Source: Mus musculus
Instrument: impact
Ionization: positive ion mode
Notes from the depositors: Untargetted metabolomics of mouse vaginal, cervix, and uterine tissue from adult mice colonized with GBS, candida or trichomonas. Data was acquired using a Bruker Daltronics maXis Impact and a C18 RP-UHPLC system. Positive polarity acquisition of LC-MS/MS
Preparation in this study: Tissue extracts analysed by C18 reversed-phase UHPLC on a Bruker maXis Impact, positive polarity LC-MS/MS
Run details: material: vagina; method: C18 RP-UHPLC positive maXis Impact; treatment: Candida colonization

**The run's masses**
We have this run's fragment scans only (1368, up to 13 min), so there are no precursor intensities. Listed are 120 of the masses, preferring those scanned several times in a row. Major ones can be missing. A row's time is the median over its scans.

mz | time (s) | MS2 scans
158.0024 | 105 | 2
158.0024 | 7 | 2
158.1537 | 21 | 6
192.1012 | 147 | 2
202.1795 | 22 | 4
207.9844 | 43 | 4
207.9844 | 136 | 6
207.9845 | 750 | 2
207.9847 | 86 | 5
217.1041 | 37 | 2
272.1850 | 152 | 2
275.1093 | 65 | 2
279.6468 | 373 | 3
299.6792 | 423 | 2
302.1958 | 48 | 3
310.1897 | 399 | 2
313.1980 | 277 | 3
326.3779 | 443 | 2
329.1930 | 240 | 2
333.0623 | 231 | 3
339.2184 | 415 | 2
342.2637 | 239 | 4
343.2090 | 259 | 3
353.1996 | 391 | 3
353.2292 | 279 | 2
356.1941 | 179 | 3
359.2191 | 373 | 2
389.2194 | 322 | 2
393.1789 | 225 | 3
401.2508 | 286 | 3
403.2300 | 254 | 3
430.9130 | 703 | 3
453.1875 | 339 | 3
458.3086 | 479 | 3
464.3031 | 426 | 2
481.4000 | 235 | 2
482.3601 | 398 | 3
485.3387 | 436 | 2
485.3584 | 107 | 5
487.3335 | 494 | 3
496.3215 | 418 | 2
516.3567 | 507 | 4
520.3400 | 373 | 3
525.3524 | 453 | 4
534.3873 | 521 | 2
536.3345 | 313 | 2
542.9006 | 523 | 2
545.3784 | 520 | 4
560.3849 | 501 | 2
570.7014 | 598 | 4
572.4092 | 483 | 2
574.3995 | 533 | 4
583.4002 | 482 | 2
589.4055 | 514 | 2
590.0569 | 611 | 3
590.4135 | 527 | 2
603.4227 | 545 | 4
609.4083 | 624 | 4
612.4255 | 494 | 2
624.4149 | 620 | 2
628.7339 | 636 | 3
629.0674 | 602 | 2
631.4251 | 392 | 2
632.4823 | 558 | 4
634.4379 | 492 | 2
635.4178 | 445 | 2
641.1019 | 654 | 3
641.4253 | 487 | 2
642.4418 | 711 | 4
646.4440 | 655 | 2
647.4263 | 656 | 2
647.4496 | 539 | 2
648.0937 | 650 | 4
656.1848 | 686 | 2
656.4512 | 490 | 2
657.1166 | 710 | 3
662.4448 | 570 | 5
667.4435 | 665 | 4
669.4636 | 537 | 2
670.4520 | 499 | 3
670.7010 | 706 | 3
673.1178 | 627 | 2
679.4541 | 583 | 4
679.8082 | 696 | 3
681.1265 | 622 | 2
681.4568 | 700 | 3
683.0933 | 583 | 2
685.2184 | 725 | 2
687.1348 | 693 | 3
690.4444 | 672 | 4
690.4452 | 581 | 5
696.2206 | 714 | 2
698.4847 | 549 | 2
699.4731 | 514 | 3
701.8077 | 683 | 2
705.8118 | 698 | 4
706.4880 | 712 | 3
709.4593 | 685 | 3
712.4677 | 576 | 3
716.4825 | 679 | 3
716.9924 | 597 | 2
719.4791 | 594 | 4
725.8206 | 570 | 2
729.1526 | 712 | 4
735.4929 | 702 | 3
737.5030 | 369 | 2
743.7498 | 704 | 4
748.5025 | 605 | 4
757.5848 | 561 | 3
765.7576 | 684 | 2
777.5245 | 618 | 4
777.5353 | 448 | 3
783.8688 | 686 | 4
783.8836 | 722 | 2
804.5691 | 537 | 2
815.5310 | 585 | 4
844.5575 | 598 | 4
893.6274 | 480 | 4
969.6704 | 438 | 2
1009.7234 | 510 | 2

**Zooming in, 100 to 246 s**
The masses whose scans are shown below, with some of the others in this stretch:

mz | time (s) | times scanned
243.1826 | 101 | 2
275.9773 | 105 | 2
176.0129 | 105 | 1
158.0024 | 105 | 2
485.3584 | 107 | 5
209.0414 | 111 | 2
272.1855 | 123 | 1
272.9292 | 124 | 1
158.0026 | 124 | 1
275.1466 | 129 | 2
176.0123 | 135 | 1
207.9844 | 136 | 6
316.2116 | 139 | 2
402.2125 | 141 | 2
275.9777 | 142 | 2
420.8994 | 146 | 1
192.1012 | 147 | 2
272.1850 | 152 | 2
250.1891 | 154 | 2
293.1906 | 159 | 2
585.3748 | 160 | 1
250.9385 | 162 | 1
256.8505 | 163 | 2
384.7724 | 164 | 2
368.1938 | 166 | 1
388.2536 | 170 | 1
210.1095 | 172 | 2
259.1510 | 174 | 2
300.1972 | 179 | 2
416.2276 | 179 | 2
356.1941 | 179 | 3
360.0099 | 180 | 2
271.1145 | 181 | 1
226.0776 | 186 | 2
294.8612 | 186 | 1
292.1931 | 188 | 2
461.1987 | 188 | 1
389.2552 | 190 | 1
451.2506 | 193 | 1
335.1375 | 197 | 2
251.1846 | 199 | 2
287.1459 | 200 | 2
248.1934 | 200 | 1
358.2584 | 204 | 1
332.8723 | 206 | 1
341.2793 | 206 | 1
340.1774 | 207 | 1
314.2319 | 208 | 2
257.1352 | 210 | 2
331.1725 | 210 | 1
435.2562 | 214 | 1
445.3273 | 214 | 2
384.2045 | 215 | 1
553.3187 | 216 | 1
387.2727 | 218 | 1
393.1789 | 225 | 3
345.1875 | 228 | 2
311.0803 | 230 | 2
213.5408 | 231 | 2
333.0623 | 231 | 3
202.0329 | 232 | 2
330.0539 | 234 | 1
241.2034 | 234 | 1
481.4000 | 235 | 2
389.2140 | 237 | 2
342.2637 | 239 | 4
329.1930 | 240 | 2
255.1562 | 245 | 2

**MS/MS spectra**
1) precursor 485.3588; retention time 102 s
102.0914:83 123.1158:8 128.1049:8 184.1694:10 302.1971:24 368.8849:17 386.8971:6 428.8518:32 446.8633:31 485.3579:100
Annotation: C26H49N2O6+; most likely C26H48N2O6 as [M+H]+. No structure assigned.
Chance of each structure for C26H48N2O6 [M+H]+:
- CC1(C)CC(OC(=O)CCC(=O)OC2CC(C)(C)N(CCO)C(C)(C)C2)CC(C)(C)N1CCO: 0.45
- CC(O)N1C(C)(C)CC(OC(=O)CCC(=O)OC2CC(C)(C)N(C(C)O)C(C)(C)C2)CC1(C)C: 0.09
- CCON1C(C)(C)CC(OC(=O)CCC(=O)OC2CC(C)(C)N(OCC)C(C)(C)C2)CC1(C)C: 0.05
- CC(C)C1CC(OC(=O)CCC(=O)OC2CC(C(C)C)N(O)C(C(C)C)C2)CC(C(C)C)N1O: 0.04
- CC1(C)CC(C(CC(=O)O)(C(=O)O)C2CC(C)(C)N(CCO)C(C)(C)C2)CC(C)(C)N1CCO: 0.04
- something else: 0.33
Fragment ions:
- 102.0914 C5H12NO+
- 123.1158 C9H15+
- 184.1694 C11H22NO+
- 302.1971 C15H28NO5+ loss of C11H21NO
- 485.3579 precursor

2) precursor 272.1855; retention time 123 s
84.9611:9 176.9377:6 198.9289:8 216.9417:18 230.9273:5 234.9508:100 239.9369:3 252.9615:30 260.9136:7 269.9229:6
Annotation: Reads as inorganic or metal-containing ion.

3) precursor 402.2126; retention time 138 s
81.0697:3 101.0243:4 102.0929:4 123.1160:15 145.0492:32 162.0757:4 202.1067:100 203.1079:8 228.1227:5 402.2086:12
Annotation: C19H32NO8+; most likely C19H31NO8 as [M+H]+. No structure assigned. Class: Carboxylic acids and derivatives.
Chance of each structure for C19H31NO8 [M+H]+:
- CC1(C)CC(OC(=O)CCC(=O)O)CC(C)(C)N1CCOC(=O)CCC(=O)O (in silico): 0.22
- something else: 0.78
Fragment ions:
- 123.1160 C9H15+
- 145.0492 C6H9O4+
- 202.1067 C9H16NO4+
- 228.1227 C11H18NO4+ loss of C8H14O4
- 402.2086 precursor

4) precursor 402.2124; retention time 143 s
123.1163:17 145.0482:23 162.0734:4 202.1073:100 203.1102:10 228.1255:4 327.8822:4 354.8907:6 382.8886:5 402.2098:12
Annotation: C19H32NO8+; most likely C19H31NO8 as [M+H]+. No structure assigned. Class: Carboxylic acids and derivatives.
Chance of each structure for C19H31NO8 [M+H]+:
- CC1(C)CC(OC(=O)CCC(=O)O)CC(C)(C)N1CCOC(=O)CCC(=O)O (in silico): 0.22
- something else: 0.78
Fragment ions:
- 123.1163 C9H15+
- 145.0482 C6H9O4+
- 202.1073 C9H16NO4+
- 402.2098 precursor

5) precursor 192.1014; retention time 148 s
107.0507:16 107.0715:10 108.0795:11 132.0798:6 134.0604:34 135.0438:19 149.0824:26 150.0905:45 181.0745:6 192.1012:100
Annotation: The ion is C11H14NO2+. Class: Pyridines and derivatives.
Fragment ions:
- 108.0795 C7H10N+ loss of C4H4O2
- 132.0798 C9H10N+ loss of C2H4O2
- 134.0604 C8H8NO+ loss of C3H6O
- 135.0438 C8H7O2+ loss of C3H7N
- 150.0905 C9H12NO+ loss of C2H2O
- 192.1012 precursor

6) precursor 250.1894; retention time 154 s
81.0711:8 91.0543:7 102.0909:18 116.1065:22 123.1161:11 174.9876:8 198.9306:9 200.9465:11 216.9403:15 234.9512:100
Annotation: Low-mass fragments fit 91.0543 C7H7+, 81.0711 C6H9+. Formula: undetermined. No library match.

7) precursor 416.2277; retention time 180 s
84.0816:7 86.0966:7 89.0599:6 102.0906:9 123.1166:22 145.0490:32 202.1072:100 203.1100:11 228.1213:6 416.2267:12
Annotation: C20H34NO8+; most likely C20H33NO8 as [M+H]+. No structure assigned.
Chance of each structure for C20H33NO8 [M+H]+:
- COC(=O)CCC(=O)OC1CC(C)(C)N(CCOC(=O)CCC(=O)O)C(C)(C)C1 (in silico): 0.21
- something else: 0.79
Fragment ions:
- 84.0816 C5H10N+
- 86.0966 C5H12N+
- 89.0599 C4H9O2+
- 102.0906 C5H12NO+
- 123.1166 C9H15+
- 145.0490 C6H9O4+
- 202.1072 C9H16NO4+
- 228.1213 C11H18NO4+ loss of C9H16O4
- 416.2267 precursor

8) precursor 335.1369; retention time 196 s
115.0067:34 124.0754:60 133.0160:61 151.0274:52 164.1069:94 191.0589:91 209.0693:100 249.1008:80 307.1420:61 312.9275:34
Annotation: Neutral losses: CO to 307.1420. Ranked ion formulas (unconfirmed): C12H23N4O5S+, score 0.10. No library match.

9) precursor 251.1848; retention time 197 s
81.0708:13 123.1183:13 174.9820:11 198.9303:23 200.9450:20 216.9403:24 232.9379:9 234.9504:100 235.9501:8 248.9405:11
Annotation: Low-mass fragments fit 81.0708 C6H9+. Formula: undetermined. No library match.

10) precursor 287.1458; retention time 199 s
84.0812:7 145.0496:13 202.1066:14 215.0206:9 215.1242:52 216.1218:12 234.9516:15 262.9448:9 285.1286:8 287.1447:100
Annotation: Low-mass fragments fit 84.0812 C5H10N+. Formula: undetermined. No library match.

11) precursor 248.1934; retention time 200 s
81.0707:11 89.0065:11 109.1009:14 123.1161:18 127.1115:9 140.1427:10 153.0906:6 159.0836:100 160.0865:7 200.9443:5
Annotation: Formula: undetermined. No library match.

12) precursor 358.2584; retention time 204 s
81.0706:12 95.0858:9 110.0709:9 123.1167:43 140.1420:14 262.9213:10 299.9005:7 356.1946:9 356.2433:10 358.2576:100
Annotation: Best ion formula, uncertain: C19H36NO5+. The call may need more than this one scan.
Fragment ions:
- 81.0706 C6H9+
- 95.0858 C7H11+
- 123.1167 C9H15+
- 358.2576 precursor

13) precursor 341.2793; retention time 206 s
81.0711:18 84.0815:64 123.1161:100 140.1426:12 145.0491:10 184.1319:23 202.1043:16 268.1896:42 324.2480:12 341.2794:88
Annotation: [M+H]+ of C19H36N2O3; best candidate, uncertain: CC1(C)CC(NC(=O)CCCCCCCCC(=O)O)CC(C)(C)N1.
Chance of each structure for C19H36N2O3 [M+H]+:
- CC1(C)CC(NC(=O)CCCCCCCCC(=O)O)CC(C)(C)N1: 0.62
- something else: 0.38
Fragment ions:
- 81.0711 C6H9+
- 84.0815 C5H10N+
- 123.1161 C9H15+
- 140.1426 C9H18N+
- 184.1319 C10H18NO2+ loss of C9H19NO
- 268.1896 C15H26NO3+ loss of C4H11N
- 341.2794 precursor

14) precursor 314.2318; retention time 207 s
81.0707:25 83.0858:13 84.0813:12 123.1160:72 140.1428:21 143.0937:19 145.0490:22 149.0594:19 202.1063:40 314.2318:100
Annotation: Best ion formula, uncertain: C17H32NO4+.
Fragment ions:
- 81.0707 C6H9+
- 83.0858 C6H11+
- 84.0813 C5H10N+
- 123.1160 C9H15+ loss of C8H17NO4
- 140.1428 C9H18N+ loss of C8H14O4
- 145.0490 C6H9O4+ loss of C11H23N
- 149.0594 C9H9O2+
- 202.1063 C9H16NO4+ loss of C8H16
- 314.2318 precursor

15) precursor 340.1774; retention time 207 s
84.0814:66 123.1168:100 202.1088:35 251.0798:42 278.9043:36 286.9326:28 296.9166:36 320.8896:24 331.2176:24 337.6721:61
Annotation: Low-mass fragments fit 123.1168 C9H15+, 84.0814 C5H10N+. Possible markers: 84.0814 (lysine or pipecolate immonium). Formula: undetermined. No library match.

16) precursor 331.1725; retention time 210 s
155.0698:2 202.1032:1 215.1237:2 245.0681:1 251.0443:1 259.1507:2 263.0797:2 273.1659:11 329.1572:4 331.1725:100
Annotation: C14H28NaO7+; most likely C14H28O7 as [M+Na]+. No structure assigned.
Chance of each structure for C14H28O7 [M+Na]+:
- CCCOCCOCCOCCOCCOCCC(=O)O: 0.17
- 2-[2-[2-[2-(2-butoxyethoxy)ethoxy]ethoxy]ethoxy]acetic acid, CCCCOCCOCCOCCOCCOCC(=O)O: 0.11
- CC(CO)OCC(C)OCC(C)OCC(C)OCC(=O)O: 0.04
- something else: 0.68
Fragment ions:
- 155.0698 C8H11O3+
- 215.1237 C9H20NaO4+ loss of C5H8O3
- 259.1507 C11H24NaO5+ loss of C3H4O2
- 273.1659 C12H26NaO5+ loss of C2H2O2
- 331.1725 precursor

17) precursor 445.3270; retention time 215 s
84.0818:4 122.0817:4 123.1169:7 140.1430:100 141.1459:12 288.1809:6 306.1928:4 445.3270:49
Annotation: Ranked ion formulas (unconfirmed): C23H45N2O6+, score 0.65. The first would be C23H44N2O6 as [M+H]+. Under C23H45N2O6+: fragment formulas: 306.1928 C14H28NO6+, 288.1809 C14H26NO5+, 140.1430 C9H18N+, 123.1169 C9H15+. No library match.

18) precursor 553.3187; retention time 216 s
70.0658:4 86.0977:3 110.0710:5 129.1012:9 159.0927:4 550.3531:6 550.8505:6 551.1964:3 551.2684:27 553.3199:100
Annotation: Low-mass fragments fit 86.0977 C5H12N+, 70.0658 C4H8N+. Formula: undetermined. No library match.

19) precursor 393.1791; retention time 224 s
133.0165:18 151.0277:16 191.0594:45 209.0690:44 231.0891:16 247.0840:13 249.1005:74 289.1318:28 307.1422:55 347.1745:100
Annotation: Level 4: C23H24N2O4 | [M+H]+.
Fragment ions:
- 191.0594 C13H7N2+
- 249.1005 C16H13N2O+ loss of C7H12O3
- 289.1318 C19H17N2O+ loss of C4H8O3
- 307.1422 C19H19N2O2+ loss of C4H6O2
- 347.1745 C22H23N2O2+ loss of CH2O2

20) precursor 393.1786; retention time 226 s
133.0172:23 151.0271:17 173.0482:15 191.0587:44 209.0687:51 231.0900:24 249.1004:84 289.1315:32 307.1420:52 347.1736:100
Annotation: Neutral losses: CH2O2 to 347.1736. Ranked ion formulas (unconfirmed): C15H29N4O6S+, score 0.10; C21H26N2NaO4+, score 0.09. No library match.

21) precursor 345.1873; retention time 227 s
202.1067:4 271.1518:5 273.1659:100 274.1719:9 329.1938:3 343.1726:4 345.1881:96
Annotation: C15H30NaO7+; most likely C15H30O7 as [M+Na]+. No structure assigned.
Chance of each structure for C15H30O7 [M+Na]+:
- CCCCOCCOCCOCCOCCOCCC(=O)O: 0.48
- CC(O)COC(C)COC(C)COC(C)COCCC(=O)O: 0.08
- something else: 0.44
Fragment ions:
- 273.1659 C12H26NaO5+ loss of C3H4O2
- 345.1881 precursor

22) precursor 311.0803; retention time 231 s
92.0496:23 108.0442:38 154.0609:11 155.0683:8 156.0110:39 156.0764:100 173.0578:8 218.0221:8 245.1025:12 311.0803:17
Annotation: The ion is C12H15N4O4S+. Class: Benzene and substituted derivatives.
Fragment ions:
- 92.0496 C6H6N+
- 108.0442 C6H6NO+
- 154.0609 C6H8N3O2+ loss of C6H7NO2S
- 156.0110 C6H6NO2S+ loss of C6H9N3O2
- 156.0764 C6H10N3O2+ loss of C6H5NO2S
- 218.0221 C6H8N3O4S+ loss of C6H7N
- 245.1025 C12H13N4O2+ loss of H2O2S
- 311.0803 precursor

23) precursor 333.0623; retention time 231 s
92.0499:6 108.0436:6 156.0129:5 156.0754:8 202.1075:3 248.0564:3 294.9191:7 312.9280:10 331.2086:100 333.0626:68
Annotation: The ion is C12H14N4NaO4S+. This scan alone may not settle the call. Much of the strong signal is not assigned to this ion.

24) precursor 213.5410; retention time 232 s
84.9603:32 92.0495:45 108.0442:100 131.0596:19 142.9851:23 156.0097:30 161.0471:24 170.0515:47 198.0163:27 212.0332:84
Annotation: Formula: undetermined. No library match.

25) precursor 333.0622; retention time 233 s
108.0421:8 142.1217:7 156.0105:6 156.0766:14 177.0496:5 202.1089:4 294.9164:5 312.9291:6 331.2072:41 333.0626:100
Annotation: The ion is C12H14N4NaO4S+. This scan alone may not settle the call.

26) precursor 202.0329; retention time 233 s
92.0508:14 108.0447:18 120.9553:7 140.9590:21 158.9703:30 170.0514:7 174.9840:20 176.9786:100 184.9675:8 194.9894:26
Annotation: Reads as inorganic or metal-containing ion.

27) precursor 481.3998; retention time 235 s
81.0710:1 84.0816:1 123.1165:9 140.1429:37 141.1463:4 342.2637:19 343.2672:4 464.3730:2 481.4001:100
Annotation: The ion is C28H53N2O4+. Class: Fatty Acyls.
Fragment ions:
- 84.0816 C5H10N+
- 123.1165 C9H15+
- 140.1429 C9H18N+
- 342.2637 C19H36NO4+ loss of C9H17N
- 464.3730 C28H50NO4+ loss of NH3
- 481.4001 precursor

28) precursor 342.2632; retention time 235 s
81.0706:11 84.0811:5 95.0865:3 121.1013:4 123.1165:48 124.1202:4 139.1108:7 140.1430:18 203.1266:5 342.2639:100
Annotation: The ion is C19H36NO4+. Class: Fatty Acyls.
Fragment ions:
- 81.0706 C6H9+
- 84.0811 C5H10N+
- 95.0865 C7H11+
- 121.1013 C9H13+
- 123.1165 C9H15+
- 139.1108 C9H15O+
- 140.1430 C9H18N+
- 203.1266 C10H19O4+ loss of C9H17N
- 342.2639 precursor

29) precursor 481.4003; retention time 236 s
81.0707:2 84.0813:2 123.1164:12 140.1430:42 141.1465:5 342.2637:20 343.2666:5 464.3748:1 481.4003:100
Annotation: [M+H]+ of C28H52N2O4, probably Bis(2,2,6,6-tetramethyl-4-piperidyl)sebacate, CC1(C)CC(OC(=O)CCCCCCCCC(=O)OC2CC(C)(C)NC(C)(C)C2)CC(C)(C)N1. Class: Fatty Acyls.
Chance of each structure for C28H52N2O4 [M+H]+:
- Bis(2,2,6,6-tetramethyl-4-piperidyl)sebacate, CC1(C)CC(OC(=O)CCCCCCCCC(=O)OC2CC(C)(C)NC(C)(C)C2)CC(C)(C)N1: 0.79
- something else: 0.21
Fragment ions:
- 81.0707 C6H9+
- 84.0813 C5H10N+ tetrahydropyridinium (piperidine type)
- 123.1164 C9H15+
- 140.1430 C9H18N+ from *C1CC(C)(C)NC(C)(C)C1
- 342.2637 C19H36NO4+ from *OC(=O)CCCCCCCCC(=O)OC1CC(C)(C)NC(C)(C)C1
- 481.4003 precursor

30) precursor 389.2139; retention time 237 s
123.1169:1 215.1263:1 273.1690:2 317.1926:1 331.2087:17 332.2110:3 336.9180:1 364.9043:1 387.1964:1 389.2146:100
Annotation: C17H34NaO8+; most likely C17H34O8 as [M+Na]+. No structure assigned.
Chance of each structure for C17H34O8 [M+Na]+:
- CC(O)COC(C)COC(C)COC(C)COC(C)COCC(=O)O (in silico): 0.09
- CC(CO)OCC(C)OCC(C)OCC(C)OCC(C)OCC(=O)O (in silico): 0.07
- something else: 0.84
Fragment ions:
- 317.1926 C14H30NaO6+ loss of C3H4O2
- 389.2146 precursor

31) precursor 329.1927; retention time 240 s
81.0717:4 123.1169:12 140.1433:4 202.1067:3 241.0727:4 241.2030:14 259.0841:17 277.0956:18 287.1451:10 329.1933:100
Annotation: Neutral losses: C3H6 to 287.1451. Low-mass fragments fit 140.1433 C9H18N+, 123.1169 C9H15+. Formula: undetermined. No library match.

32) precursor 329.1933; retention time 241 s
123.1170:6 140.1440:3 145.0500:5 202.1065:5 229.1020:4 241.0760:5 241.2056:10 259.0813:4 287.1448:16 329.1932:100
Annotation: Low-mass fragments fit 140.1440 C9H18N+, 123.1170 C9H15+. Formula: undetermined. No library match.

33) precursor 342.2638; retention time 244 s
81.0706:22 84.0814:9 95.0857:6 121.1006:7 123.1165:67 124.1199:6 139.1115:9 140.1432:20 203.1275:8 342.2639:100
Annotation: The ion is C19H36NO4+. Class: Fatty Acyls.
Fragment ions:
- 81.0706 C6H9+
- 84.0814 C5H10N+
- 95.0857 C7H11+
- 121.1006 C9H13+
- 123.1165 C9H15+
- 139.1115 C9H15O+
- 140.1432 C9H18N+
- 203.1275 C10H19O4+ loss of C9H17N
- 342.2639 precursor

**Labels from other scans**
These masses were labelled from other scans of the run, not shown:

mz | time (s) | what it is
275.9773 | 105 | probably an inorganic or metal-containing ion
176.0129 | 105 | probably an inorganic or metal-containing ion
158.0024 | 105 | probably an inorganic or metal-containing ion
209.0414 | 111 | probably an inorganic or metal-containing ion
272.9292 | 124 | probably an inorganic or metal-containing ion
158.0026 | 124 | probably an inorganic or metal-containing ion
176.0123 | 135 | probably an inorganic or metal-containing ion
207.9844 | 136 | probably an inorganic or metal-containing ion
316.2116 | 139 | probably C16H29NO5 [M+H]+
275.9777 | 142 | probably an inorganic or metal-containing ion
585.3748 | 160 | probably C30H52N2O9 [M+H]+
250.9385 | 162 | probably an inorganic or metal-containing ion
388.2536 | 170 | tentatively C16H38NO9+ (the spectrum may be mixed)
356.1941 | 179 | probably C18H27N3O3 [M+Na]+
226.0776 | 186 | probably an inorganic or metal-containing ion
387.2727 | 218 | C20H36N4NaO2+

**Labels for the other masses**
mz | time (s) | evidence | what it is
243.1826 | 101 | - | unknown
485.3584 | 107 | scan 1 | probably C26H48N2O6 [M+H]+
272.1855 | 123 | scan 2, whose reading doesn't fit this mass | unknown
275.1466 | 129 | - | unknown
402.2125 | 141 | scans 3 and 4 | probably C19H31NO8 [M+H]+
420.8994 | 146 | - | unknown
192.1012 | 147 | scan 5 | C11H14NO2+
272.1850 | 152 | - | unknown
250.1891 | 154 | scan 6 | unknown
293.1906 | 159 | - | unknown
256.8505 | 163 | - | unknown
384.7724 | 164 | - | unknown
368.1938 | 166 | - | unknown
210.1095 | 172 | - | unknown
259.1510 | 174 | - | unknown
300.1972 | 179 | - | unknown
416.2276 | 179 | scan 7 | probably C20H33NO8 [M+H]+
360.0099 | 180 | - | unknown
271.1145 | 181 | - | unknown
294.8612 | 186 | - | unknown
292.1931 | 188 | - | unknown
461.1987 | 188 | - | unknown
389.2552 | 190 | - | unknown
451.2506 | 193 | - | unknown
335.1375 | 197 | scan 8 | unknown
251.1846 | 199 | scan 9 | unknown
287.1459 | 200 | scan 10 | unknown
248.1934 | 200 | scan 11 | unknown
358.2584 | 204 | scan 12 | tentatively C19H36NO5+
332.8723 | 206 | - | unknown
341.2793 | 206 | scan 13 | tentatively CC1(C)CC(NC(=O)CCCCCCCCC(=O)O)CC(C)(C)N1, C19H36N2O3 [M+H]+
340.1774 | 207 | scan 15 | unknown
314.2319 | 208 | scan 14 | tentatively C17H32NO4+
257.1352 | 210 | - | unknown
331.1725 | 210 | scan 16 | probably C14H28O7 [M+Na]+
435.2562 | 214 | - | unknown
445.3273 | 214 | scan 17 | unknown
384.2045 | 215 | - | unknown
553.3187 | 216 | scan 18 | unknown
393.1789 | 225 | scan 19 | probably C23H24N2O4 [M+H]+
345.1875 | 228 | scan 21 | probably C15H30O7 [M+Na]+
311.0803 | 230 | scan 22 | C12H15N4O4S+
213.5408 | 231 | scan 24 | unknown
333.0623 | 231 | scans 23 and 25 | probably C12H14N4NaO4S+ (the spectrum may be mixed)
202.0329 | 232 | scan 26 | probably an inorganic or metal-containing ion
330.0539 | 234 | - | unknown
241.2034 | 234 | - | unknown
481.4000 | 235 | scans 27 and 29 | likely Bis(2,2,6,6-tetramethyl-4-piperidyl)sebacate, C28H52N2O4 [M+H]+, usually a lab contaminant
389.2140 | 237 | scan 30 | probably C17H34O8 [M+Na]+
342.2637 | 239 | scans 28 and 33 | C19H36NO4+
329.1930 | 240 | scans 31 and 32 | unknown
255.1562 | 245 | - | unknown